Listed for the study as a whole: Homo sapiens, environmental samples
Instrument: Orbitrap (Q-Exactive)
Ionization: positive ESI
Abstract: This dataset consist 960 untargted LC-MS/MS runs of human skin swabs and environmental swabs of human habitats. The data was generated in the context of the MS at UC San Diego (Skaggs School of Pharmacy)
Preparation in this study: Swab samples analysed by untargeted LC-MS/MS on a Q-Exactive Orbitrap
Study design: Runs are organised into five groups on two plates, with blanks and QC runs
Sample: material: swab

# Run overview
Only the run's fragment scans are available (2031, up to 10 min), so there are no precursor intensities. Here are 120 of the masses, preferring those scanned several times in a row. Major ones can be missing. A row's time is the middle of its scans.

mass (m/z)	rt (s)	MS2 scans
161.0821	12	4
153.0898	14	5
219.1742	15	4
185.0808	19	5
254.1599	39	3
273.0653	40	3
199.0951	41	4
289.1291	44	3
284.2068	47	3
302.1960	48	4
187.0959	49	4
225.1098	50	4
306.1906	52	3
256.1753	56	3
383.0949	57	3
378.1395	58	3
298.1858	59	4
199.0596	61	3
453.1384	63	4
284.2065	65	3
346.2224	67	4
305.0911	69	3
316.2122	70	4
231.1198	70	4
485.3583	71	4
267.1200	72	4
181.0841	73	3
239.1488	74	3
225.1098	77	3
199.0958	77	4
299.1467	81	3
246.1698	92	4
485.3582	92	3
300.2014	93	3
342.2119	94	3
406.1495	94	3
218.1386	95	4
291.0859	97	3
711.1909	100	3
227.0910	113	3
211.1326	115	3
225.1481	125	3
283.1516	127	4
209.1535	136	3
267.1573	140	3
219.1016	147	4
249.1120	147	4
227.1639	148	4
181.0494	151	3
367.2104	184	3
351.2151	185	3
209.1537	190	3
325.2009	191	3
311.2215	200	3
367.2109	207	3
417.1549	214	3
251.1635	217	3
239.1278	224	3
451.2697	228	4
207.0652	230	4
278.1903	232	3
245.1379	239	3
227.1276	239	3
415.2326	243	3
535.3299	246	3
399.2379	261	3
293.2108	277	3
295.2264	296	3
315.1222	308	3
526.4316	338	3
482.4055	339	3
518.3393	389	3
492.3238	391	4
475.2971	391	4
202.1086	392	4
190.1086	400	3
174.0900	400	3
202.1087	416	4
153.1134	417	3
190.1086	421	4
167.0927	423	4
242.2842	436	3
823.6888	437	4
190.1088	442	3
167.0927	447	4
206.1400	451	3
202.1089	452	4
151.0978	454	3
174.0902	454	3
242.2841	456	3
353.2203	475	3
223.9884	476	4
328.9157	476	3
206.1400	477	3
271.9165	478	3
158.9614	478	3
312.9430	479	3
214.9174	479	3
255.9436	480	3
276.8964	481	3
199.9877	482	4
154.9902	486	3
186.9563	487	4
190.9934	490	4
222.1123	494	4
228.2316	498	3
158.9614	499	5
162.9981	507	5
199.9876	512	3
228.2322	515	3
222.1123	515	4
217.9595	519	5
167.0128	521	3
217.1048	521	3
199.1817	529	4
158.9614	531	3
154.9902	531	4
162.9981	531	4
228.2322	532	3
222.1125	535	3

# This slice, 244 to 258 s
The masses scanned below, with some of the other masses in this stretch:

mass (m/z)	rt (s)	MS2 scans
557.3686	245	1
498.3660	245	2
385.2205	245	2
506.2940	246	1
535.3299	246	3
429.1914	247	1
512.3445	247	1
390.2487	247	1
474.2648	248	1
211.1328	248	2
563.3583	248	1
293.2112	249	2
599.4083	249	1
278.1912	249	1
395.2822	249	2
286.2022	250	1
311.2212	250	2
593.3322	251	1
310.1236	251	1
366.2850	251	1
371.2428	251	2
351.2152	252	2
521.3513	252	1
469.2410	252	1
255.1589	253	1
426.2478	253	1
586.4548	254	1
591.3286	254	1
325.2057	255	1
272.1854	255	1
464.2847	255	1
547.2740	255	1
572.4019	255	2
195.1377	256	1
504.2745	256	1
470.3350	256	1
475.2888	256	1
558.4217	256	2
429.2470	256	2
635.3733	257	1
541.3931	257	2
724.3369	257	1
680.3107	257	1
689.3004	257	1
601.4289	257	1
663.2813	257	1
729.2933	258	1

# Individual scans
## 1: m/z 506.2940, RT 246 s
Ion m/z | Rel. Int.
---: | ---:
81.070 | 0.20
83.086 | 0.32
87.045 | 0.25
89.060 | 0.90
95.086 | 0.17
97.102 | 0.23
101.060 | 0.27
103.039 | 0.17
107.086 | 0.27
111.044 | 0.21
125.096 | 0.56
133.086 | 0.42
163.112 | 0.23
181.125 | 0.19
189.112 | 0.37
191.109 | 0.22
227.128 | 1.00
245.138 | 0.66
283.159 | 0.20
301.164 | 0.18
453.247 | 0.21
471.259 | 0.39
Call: Tentative composition C24H44NO10+.
Fragment ions: 471.259 C24H39O9+; 453.247 C24H37O8+; 301.164 C15H25O6+; 245.138 C12H21O5+; 227.128 C12H19O4+; 189.112 C9H17O4+; 163.112 C11H15O+; 111.044 C6H7O2+; 107.086 C8H11+; 103.039 C4H7O3+; 101.060 C5H9O2+; 97.102 C7H13+; 95.086 C7H11+; 89.060 C4H9O2+; 87.045 C4H7O2+; 83.086 C6H11+; 81.070 C6H9+

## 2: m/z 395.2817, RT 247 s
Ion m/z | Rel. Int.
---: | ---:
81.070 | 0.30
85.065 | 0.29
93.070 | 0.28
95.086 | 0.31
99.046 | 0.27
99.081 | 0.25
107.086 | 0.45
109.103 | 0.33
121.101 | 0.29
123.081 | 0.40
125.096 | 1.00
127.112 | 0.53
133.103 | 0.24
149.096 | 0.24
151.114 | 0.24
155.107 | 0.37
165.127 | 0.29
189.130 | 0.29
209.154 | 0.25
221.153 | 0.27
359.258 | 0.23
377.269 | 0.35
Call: Small ions: 127.112 C8H15O+, 121.101 C9H13+, 107.086 C8H11+, 99.081 C6H11O+, 95.086 C7H11+, 93.070 C7H9+, 85.065 C5H9O+, 81.070 C6H9+. Tentative formulas, best first: C22H40N2O2P+, score 0.12; C20H43O5S+, score 0.09.

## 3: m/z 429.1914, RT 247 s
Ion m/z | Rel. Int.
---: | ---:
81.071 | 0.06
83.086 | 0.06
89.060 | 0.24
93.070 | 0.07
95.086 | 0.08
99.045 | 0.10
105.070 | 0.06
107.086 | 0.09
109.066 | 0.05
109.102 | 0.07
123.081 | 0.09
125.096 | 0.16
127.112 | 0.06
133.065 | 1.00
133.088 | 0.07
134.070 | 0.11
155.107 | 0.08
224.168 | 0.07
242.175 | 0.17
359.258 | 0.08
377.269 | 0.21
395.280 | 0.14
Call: Tentative composition C24H29O7+. A better scan would help confirm this.
Fragment ions: 155.107 C9H15O2+; 133.065 C9H9O+; 127.112 C8H15O+; 109.102 C8H13+; 107.086 C8H11+; 105.070 C8H9+; 99.045 C5H7O2+; 95.086 C7H11+; 93.070 C7H9+; 83.086 C6H11+

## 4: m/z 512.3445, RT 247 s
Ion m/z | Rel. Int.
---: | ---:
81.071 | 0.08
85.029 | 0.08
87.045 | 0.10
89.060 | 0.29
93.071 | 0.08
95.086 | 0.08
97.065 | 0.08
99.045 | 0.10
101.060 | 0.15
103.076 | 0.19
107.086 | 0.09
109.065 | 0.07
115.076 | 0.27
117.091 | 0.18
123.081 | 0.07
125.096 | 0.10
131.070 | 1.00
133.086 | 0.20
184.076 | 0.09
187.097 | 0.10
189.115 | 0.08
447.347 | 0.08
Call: C24H50NO10+; most likely C24H46O10 as [M+NH4]+. No structure assigned. A better scan would help confirm this.
Fragment ions: 187.097 C9H15O4+; 184.076 C12H10NO+; 131.070 C6H11O3+; 117.091 C6H13O2+; 115.076 C6H11O2+; 109.065 C7H9O+; 107.086 C8H11+; 103.076 C5H11O2+; 101.060 C5H9O2+; 99.045 C5H7O2+; 97.065 C6H9O+; 95.086 C7H11+; 89.060 C4H9O2+; 87.045 C4H7O2+; 85.029 C4H5O2+; 81.071 C6H9+

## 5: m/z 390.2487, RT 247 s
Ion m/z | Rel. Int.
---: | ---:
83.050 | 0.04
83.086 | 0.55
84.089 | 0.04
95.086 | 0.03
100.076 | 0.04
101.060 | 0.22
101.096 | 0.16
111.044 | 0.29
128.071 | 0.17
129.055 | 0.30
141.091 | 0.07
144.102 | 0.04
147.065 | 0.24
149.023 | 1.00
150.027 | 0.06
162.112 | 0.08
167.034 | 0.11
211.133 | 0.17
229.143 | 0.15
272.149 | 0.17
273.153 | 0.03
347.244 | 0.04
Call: Tentative composition C19H36NO7+. The call may need more than this one scan.
Fragment ions: 272.149 C13H22NO5+; 229.143 C12H21O4+; 211.133 C12H19O3+; 167.034 C8H7O4+; 162.112 C7H16NO3+; 149.023 C8H5O3+; 147.065 C6H11O4+; 141.091 C8H13O2+; 129.055 C6H9O3+; 128.071 C6H10NO2+; 111.044 C6H7O2+; 101.096 C6H13O+; 101.060 C5H9O2+; 83.086 C6H11+

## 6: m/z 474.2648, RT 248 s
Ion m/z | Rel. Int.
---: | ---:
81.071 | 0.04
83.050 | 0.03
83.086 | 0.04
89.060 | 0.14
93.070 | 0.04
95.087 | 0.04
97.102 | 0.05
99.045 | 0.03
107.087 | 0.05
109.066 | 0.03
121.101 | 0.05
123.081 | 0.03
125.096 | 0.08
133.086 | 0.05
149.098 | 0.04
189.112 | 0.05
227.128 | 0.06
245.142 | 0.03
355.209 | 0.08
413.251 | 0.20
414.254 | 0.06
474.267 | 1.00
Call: Small ions: 121.101 C9H13+, 99.045 C5H7O2+, 97.102 C7H13+, 93.070 C7H9+, 89.060 C4H9O2+, 83.086 C6H11+, 83.050 C5H7O+, 81.071 C6H9+. Possible markers: 89.060 (polyethylene glycol unit).

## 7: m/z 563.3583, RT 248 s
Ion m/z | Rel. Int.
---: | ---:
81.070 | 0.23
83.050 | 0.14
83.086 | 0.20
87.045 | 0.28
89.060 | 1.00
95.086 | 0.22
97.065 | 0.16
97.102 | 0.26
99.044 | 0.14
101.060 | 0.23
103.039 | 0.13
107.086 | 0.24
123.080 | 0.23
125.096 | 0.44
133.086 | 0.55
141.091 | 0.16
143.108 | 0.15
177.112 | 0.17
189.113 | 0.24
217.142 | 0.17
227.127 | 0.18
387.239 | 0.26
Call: Tentative composition C30H52NaO8+. This ion alone may not settle the call.
Fragment ions: 387.239 C20H35O7+; 227.127 C12H19O4+; 143.108 C8H15O2+; 141.091 C8H13O2+; 107.086 C8H11+; 103.039 C4H7O3+; 101.060 C5H9O2+; 99.044 C5H7O2+; 97.102 C7H13+; 97.065 C6H9O+; 95.086 C7H11+; 87.045 C4H7O2+; 83.086 C6H11+; 83.050 C5H7O+; 81.070 C6H9+

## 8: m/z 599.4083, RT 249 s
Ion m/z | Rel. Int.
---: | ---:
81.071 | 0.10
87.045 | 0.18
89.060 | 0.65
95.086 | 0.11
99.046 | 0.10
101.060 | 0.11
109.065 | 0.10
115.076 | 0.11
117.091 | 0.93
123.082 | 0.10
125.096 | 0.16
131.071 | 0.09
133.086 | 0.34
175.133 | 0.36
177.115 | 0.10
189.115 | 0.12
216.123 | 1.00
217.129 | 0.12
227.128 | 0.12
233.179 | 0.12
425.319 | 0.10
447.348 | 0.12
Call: Small ions: 131.071 C6H11O3+, 117.091 C6H13O2+, 115.076 C6H11O2+, 109.065 C7H9O+, 101.060 C5H9O2+, 95.086 C7H11+, 89.060 C4H9O2+, 87.045 C4H7O2+. Possible markers: 89.060 (polyethylene glycol unit).

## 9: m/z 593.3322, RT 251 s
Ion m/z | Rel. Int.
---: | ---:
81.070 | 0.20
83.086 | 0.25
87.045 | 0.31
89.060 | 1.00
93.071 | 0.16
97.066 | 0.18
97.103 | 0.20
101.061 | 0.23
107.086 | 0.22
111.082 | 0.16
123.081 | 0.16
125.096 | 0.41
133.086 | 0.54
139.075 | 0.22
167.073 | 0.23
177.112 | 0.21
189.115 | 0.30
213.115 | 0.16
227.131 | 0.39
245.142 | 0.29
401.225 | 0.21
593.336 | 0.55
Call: Small ions: 107.086 C8H11+, 89.060 C4H9O2+, 87.045 C4H7O2+, 83.086 C6H11+, 81.070 C6H9+. Possible markers: 89.060 (polyethylene glycol unit).

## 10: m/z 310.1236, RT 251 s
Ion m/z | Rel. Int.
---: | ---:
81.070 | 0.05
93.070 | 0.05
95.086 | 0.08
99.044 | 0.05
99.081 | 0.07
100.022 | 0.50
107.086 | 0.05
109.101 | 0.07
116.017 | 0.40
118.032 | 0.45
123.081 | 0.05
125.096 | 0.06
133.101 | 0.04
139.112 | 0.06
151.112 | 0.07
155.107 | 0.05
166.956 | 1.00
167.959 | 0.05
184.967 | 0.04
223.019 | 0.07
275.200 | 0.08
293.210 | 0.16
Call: Small ions: 109.101 C8H13+, 107.086 C8H11+, 99.081 C6H11O+, 95.086 C7H11+.

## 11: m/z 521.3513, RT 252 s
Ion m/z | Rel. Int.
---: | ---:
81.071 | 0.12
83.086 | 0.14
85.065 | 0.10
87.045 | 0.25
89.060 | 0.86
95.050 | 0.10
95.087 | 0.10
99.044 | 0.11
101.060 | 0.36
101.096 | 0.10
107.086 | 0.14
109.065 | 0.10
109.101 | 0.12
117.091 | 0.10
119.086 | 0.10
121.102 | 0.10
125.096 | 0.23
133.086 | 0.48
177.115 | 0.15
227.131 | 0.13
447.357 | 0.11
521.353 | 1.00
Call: Small ions: 121.102 C9H13+, 119.086 C9H11+, 117.091 C6H13O2+, 109.101 C8H13+, 109.065 C7H9O+, 107.086 C8H11+, 101.096 C6H13O+, 101.060 C5H9O2+, 99.044 C5H7O2+, 95.050 C6H7O+, 89.060 C4H9O2+, 87.045 C4H7O2+, 85.065 C5H9O+, 83.086 C6H11+, 81.071 C6H9+. Possible markers: 89.060 (polyethylene glycol unit).

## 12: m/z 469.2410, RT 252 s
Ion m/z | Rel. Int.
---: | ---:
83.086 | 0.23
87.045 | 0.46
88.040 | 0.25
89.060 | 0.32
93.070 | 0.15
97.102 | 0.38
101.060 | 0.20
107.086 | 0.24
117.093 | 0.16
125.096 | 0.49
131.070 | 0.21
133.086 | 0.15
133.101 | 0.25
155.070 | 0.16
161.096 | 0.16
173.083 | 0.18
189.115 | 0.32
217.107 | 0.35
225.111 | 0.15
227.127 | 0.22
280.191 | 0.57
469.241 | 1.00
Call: C22H38NaO9+; most likely C22H38O9 as [M+Na]+. No structure assigned. A better scan would help confirm this.
Fragment ions: 469.241 C22H38NaO9+ precursor; 227.127 C12H19O4+; 225.111 C10H18NaO4+; 217.107 C10H17O5+; 161.096 C11H13O+; 155.070 C8H11O3+; 131.070 C6H11O3+; 107.086 C8H11+; 101.060 C5H9O2+; 97.102 C7H13+; 93.070 C7H9+; 89.060 C4H9O2+; 87.045 C4H7O2+; 83.086 C6H11+

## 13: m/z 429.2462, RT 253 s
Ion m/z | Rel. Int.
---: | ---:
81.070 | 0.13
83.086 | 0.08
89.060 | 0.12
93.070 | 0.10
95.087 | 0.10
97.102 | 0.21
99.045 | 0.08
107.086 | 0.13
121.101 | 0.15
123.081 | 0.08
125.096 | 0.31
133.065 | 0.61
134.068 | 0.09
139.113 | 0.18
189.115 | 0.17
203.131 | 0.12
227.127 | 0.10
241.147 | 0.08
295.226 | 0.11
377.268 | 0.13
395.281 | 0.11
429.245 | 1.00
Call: Small ions: 121.101 C9H13+, 107.086 C8H11+, 99.045 C5H7O2+, 97.102 C7H13+, 93.070 C7H9+, 89.060 C4H9O2+, 83.086 C6H11+, 81.070 C6H9+. Possible markers: 89.060 (polyethylene glycol unit).

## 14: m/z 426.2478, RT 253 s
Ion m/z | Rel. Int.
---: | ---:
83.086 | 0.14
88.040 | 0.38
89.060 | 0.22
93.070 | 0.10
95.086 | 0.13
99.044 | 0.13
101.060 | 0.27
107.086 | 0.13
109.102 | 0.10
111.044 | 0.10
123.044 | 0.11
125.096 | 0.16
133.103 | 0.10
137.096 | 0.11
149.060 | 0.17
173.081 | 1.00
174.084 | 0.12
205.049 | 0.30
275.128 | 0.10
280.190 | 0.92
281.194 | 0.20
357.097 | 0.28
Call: Losses from the precursor: C6H10O4 to 280.190. Tentative formulas, best first: C22H36NO7+, score 0.57. Assuming C22H36NO7+: assigned ions: 280.190 C16H26NO3+, 205.049 C11H9O4+, 173.081 C8H13O4+, 149.060 C9H9O2+, 137.096 C9H13O+, 123.044 C7H7O2+, 111.044 C6H7O2+, 109.102 C8H13+, 107.086 C8H11+, 101.060 C5H9O2+, 99.044 C5H7O2+, 95.086 C7H11+, 93.070 C7H9+, 89.060 C4H9O2+, 83.086 C6H11+.

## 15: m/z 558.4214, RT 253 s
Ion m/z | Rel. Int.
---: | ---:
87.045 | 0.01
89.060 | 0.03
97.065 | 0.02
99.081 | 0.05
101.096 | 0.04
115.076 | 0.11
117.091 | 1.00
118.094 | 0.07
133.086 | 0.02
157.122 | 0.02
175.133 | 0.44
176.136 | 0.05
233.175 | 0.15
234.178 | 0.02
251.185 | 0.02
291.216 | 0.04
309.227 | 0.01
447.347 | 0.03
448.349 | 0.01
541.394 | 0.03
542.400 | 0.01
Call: [M+NH4]+ of C27H56O10; best candidate, uncertain: PPG (9), CC(O)COC(C)COC(C)COC(C)COC(C)COC(C)COC(C)COC(C)COC(C)CO. Likely class: Organooxygen compounds.
Possible structures for C27H56O10 [M+NH4]+ (probability): PPG (9), CC(O)COC(C)COC(C)COC(C)COC(C)COC(C)COC(C)COC(C)COC(C)CO (0.67); none of these (0.33)
Fragment ions: 233.175 C12H25O4+; 175.133 C9H19O3+; 117.091 C6H13O2+; 115.076 C6H11O2+; 101.096 C6H13O+; 99.081 C6H11O+

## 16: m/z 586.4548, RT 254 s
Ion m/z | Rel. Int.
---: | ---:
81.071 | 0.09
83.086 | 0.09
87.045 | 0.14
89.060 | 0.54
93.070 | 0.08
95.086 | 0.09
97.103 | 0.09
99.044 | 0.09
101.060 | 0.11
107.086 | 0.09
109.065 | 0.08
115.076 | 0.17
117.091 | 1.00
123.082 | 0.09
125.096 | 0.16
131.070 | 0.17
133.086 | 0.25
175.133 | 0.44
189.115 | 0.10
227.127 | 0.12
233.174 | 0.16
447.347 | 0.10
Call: C29H64NO10+; most likely C29H60O10 as [M+NH4]+. No structure assigned. Likely class: Organooxygen compounds. A better scan would help confirm this.
Possible structures for C29H60O10 [M+NH4]+ (probability): CCOCC(C)OCC(C)OCC(C)OCC(C)OCC(C)OCC(C)OCC(C)OCC(C)OCC(C)O (0.28); CCOC(C)COC(C)COC(C)COC(C)COC(C)COC(C)COC(C)COC(C)COC(C)CO (0.22); none of these (0.50)
Fragment ions: 233.174 C12H25O4+; 227.127 C12H19O4+; 175.133 C9H19O3+; 131.070 C6H11O3+; 117.091 C6H13O2+; 115.076 C6H11O2+; 109.065 C7H9O+; 107.086 C8H11+; 101.060 C5H9O2+; 99.044 C5H7O2+; 95.086 C7H11+; 93.070 C7H9+; 89.060 C4H9O2+; 87.045 C4H7O2+; 83.086 C6H11+; 81.071 C6H9+

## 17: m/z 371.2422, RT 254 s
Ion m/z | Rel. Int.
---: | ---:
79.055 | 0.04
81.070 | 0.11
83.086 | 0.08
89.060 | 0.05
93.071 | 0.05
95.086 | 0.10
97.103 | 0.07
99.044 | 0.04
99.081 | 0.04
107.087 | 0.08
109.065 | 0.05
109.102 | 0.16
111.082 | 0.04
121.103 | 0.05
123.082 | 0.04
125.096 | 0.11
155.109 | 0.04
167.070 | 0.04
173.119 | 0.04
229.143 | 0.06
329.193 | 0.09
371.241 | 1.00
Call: Small ions: 109.102 C8H13+, 109.065 C7H9O+, 99.081 C6H11O+, 99.044 C5H7O2+, 95.086 C7H11+, 89.060 C4H9O2+, 83.086 C6H11+, 81.070 C6H9+, 79.055 C6H7+. Possible markers: 89.060 (polyethylene glycol unit). Tentative formulas, best first: C20H35O6+, score 0.34.

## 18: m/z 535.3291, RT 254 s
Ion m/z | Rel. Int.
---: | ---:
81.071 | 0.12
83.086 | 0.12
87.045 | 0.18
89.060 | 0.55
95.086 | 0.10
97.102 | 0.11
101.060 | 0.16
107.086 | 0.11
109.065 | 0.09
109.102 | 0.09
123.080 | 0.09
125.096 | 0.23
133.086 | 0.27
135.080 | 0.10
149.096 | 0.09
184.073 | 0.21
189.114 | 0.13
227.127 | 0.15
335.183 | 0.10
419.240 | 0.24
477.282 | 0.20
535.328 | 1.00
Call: Small ions: 109.102 C8H13+, 109.065 C7H9O+, 107.086 C8H11+, 101.060 C5H9O2+, 97.102 C7H13+, 95.086 C7H11+, 89.060 C4H9O2+, 87.045 C4H7O2+, 83.086 C6H11+, 81.071 C6H9+. Possible markers: 89.060 (polyethylene glycol unit).

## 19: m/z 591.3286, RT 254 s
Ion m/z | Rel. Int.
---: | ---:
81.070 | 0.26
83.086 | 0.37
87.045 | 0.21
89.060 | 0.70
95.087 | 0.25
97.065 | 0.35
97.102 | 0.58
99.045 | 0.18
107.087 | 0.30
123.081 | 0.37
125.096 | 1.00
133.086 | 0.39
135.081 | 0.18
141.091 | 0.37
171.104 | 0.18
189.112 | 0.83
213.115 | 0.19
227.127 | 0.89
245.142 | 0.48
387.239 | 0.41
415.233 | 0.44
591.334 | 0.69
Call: Small ions: 135.081 C9H11O+, 99.045 C5H7O2+, 97.102 C7H13+, 97.065 C6H9O+, 89.060 C4H9O2+, 87.045 C4H7O2+, 83.086 C6H11+, 81.070 C6H9+. Possible markers: 89.060 (polyethylene glycol unit).

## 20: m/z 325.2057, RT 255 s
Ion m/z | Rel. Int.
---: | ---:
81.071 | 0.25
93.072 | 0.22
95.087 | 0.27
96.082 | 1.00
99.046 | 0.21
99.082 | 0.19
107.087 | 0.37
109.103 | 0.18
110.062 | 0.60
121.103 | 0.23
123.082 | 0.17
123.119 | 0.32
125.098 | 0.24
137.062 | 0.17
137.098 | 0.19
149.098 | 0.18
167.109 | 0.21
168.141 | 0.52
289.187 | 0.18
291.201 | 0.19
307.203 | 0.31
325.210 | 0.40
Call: No annotation.

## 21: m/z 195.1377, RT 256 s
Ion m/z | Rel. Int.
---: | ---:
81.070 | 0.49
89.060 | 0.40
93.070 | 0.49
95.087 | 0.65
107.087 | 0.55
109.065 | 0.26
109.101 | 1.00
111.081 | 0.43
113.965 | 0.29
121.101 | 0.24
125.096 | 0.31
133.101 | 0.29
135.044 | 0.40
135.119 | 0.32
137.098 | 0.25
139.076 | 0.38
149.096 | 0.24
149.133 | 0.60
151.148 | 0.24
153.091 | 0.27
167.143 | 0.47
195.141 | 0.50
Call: C12H19O2+; most likely C12H18O2 as [M+H]+. No structure assigned.
Fragment ions: 167.143 C11H19O+; 153.091 C9H13O2+; 151.148 C11H19+; 149.133 C11H17+; 149.096 C10H13O+; 139.076 C8H11O2+; 121.101 C9H13+; 111.081 C7H11O+; 109.101 C8H13+; 109.065 C7H9O+; 93.070 C7H9+; 81.070 C6H9+

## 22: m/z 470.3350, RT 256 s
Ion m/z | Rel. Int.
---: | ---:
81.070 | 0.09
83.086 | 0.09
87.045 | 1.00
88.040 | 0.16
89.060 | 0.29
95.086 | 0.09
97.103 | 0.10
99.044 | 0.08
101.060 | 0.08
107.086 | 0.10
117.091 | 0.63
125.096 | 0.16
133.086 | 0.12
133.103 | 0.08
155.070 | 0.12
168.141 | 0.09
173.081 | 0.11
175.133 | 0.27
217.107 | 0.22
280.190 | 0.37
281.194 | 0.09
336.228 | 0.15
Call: C22H48NO9+; most likely C22H44O9 as [M+NH4]+. No structure assigned. A better scan would help confirm this.
Fragment ions: 217.107 C10H17O5+; 175.133 C9H19O3+; 173.081 C8H13O4+; 155.070 C8H11O3+; 117.091 C6H13O2+; 107.086 C8H11+; 101.060 C5H9O2+; 99.044 C5H7O2+; 95.086 C7H11+; 89.060 C4H9O2+; 87.045 C4H7O2+; 83.086 C6H11+; 81.070 C6H9+

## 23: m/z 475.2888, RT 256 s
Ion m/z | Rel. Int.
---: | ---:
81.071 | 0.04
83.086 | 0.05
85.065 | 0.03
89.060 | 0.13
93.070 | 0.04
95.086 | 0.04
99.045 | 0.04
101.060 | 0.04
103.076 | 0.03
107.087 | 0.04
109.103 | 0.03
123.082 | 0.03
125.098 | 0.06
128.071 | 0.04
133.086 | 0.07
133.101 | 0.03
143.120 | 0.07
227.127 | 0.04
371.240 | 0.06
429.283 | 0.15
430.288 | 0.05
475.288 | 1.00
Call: Comes out with scan 22, and together they fit one molecule, C22H44O9, as [M+NH4]+ there and [M+Na]+ here. Going by this scan only: Tentative composition C28H43O4S+. A better scan would help confirm this.
Possible structures for C28H42O4S [M+H]+ (probability): CSC(=O)CCC1(C)C(C)CCC2(C)C3CCC4(C)CCC(C)(C(=O)O)CC4C3=CC(=O)C12 (0.10); none of these (0.90)
Fragment ions: 475.288 C28H43O4S+ precursor; 429.283 C27H41O2S+; 371.240 C24H35OS+; 227.127 C12H19O4+; 103.076 C5H11O2+; 101.060 C5H9O2+; 99.045 C5H7O2+; 95.086 C7H11+; 93.070 C7H9+; 85.065 C5H9O+; 83.086 C6H11+; 81.071 C6H9+

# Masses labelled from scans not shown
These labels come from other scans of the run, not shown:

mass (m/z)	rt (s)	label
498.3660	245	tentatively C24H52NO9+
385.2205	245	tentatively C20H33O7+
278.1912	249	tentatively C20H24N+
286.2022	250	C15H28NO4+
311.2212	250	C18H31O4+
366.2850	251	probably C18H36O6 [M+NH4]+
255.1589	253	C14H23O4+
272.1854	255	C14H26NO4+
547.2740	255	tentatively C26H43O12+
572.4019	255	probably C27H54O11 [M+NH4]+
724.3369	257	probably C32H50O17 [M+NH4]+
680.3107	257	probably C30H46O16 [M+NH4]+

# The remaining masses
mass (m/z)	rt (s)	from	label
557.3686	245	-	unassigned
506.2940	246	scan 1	tentatively C24H44NO10+
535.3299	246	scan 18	unassigned
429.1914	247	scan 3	tentatively C24H29O7+
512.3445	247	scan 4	probably C24H46O10 [M+NH4]+
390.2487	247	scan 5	tentatively C19H36NO7+
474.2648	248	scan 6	unassigned
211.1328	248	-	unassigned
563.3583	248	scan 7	tentatively C30H52NaO8+
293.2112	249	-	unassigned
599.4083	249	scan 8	unassigned
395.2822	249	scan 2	unassigned
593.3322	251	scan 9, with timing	probably [M+K]+ of the molecule that gives 572.4019 (C27H54O11)
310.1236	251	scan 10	unassigned
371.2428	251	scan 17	unassigned
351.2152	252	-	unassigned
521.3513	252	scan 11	unassigned
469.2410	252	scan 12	probably C22H38O9 [M+Na]+
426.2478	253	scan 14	unassigned
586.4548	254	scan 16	probably C29H60O10 [M+NH4]+
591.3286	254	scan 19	unassigned
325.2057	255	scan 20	unassigned
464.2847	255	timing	probably [M+NH4]+ of the molecule that gives 469.2410 (C22H38O9)
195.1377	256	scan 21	probably C12H18O2 [M+H]+
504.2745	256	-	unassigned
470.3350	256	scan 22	probably C22H44O9 [M+NH4]+
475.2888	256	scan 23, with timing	tentatively C28H43O4S+, though it may just be [M+Na]+ of the molecule that gives 470.3350 (C22H44O9)
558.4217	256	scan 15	tentatively PPG (9), C27H56O10 [M+NH4]+, usually a lab contaminant
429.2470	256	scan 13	unassigned
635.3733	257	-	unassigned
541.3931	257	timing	probably [M+H]+ of the molecule that gives 558.4217 (tentatively PPG (9)), usually a lab contaminant
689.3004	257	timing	probably [M+H-H2O]+ of the molecule that gives 724.3369 (C32H50O17)
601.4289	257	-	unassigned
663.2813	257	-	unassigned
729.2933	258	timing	probably [M+Na]+ of the molecule that gives 724.3369 (C32H50O17)

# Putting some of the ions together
- At 252 s, 2 masses probably come from one molecule, C22H38O9: 469.2410 [M+Na]+ and 464.2847 [M+NH4]+.
- At 255 s, 2 masses probably come from one molecule, C27H54O11: 572.4019 [M+NH4]+ and 593.3322 [M+K]+.
- At 256 s, 2 masses probably come from one molecule, tentatively PPG (9) (C27H56O10), usually a lab contaminant: 558.4217 [M+NH4]+ and 541.3931 [M+H]+.
- At 257 s, 3 masses probably come from one molecule, C32H50O17: 724.3369 [M+NH4]+, 729.2933 [M+Na]+ and 689.3004 [M+H-H2O]+.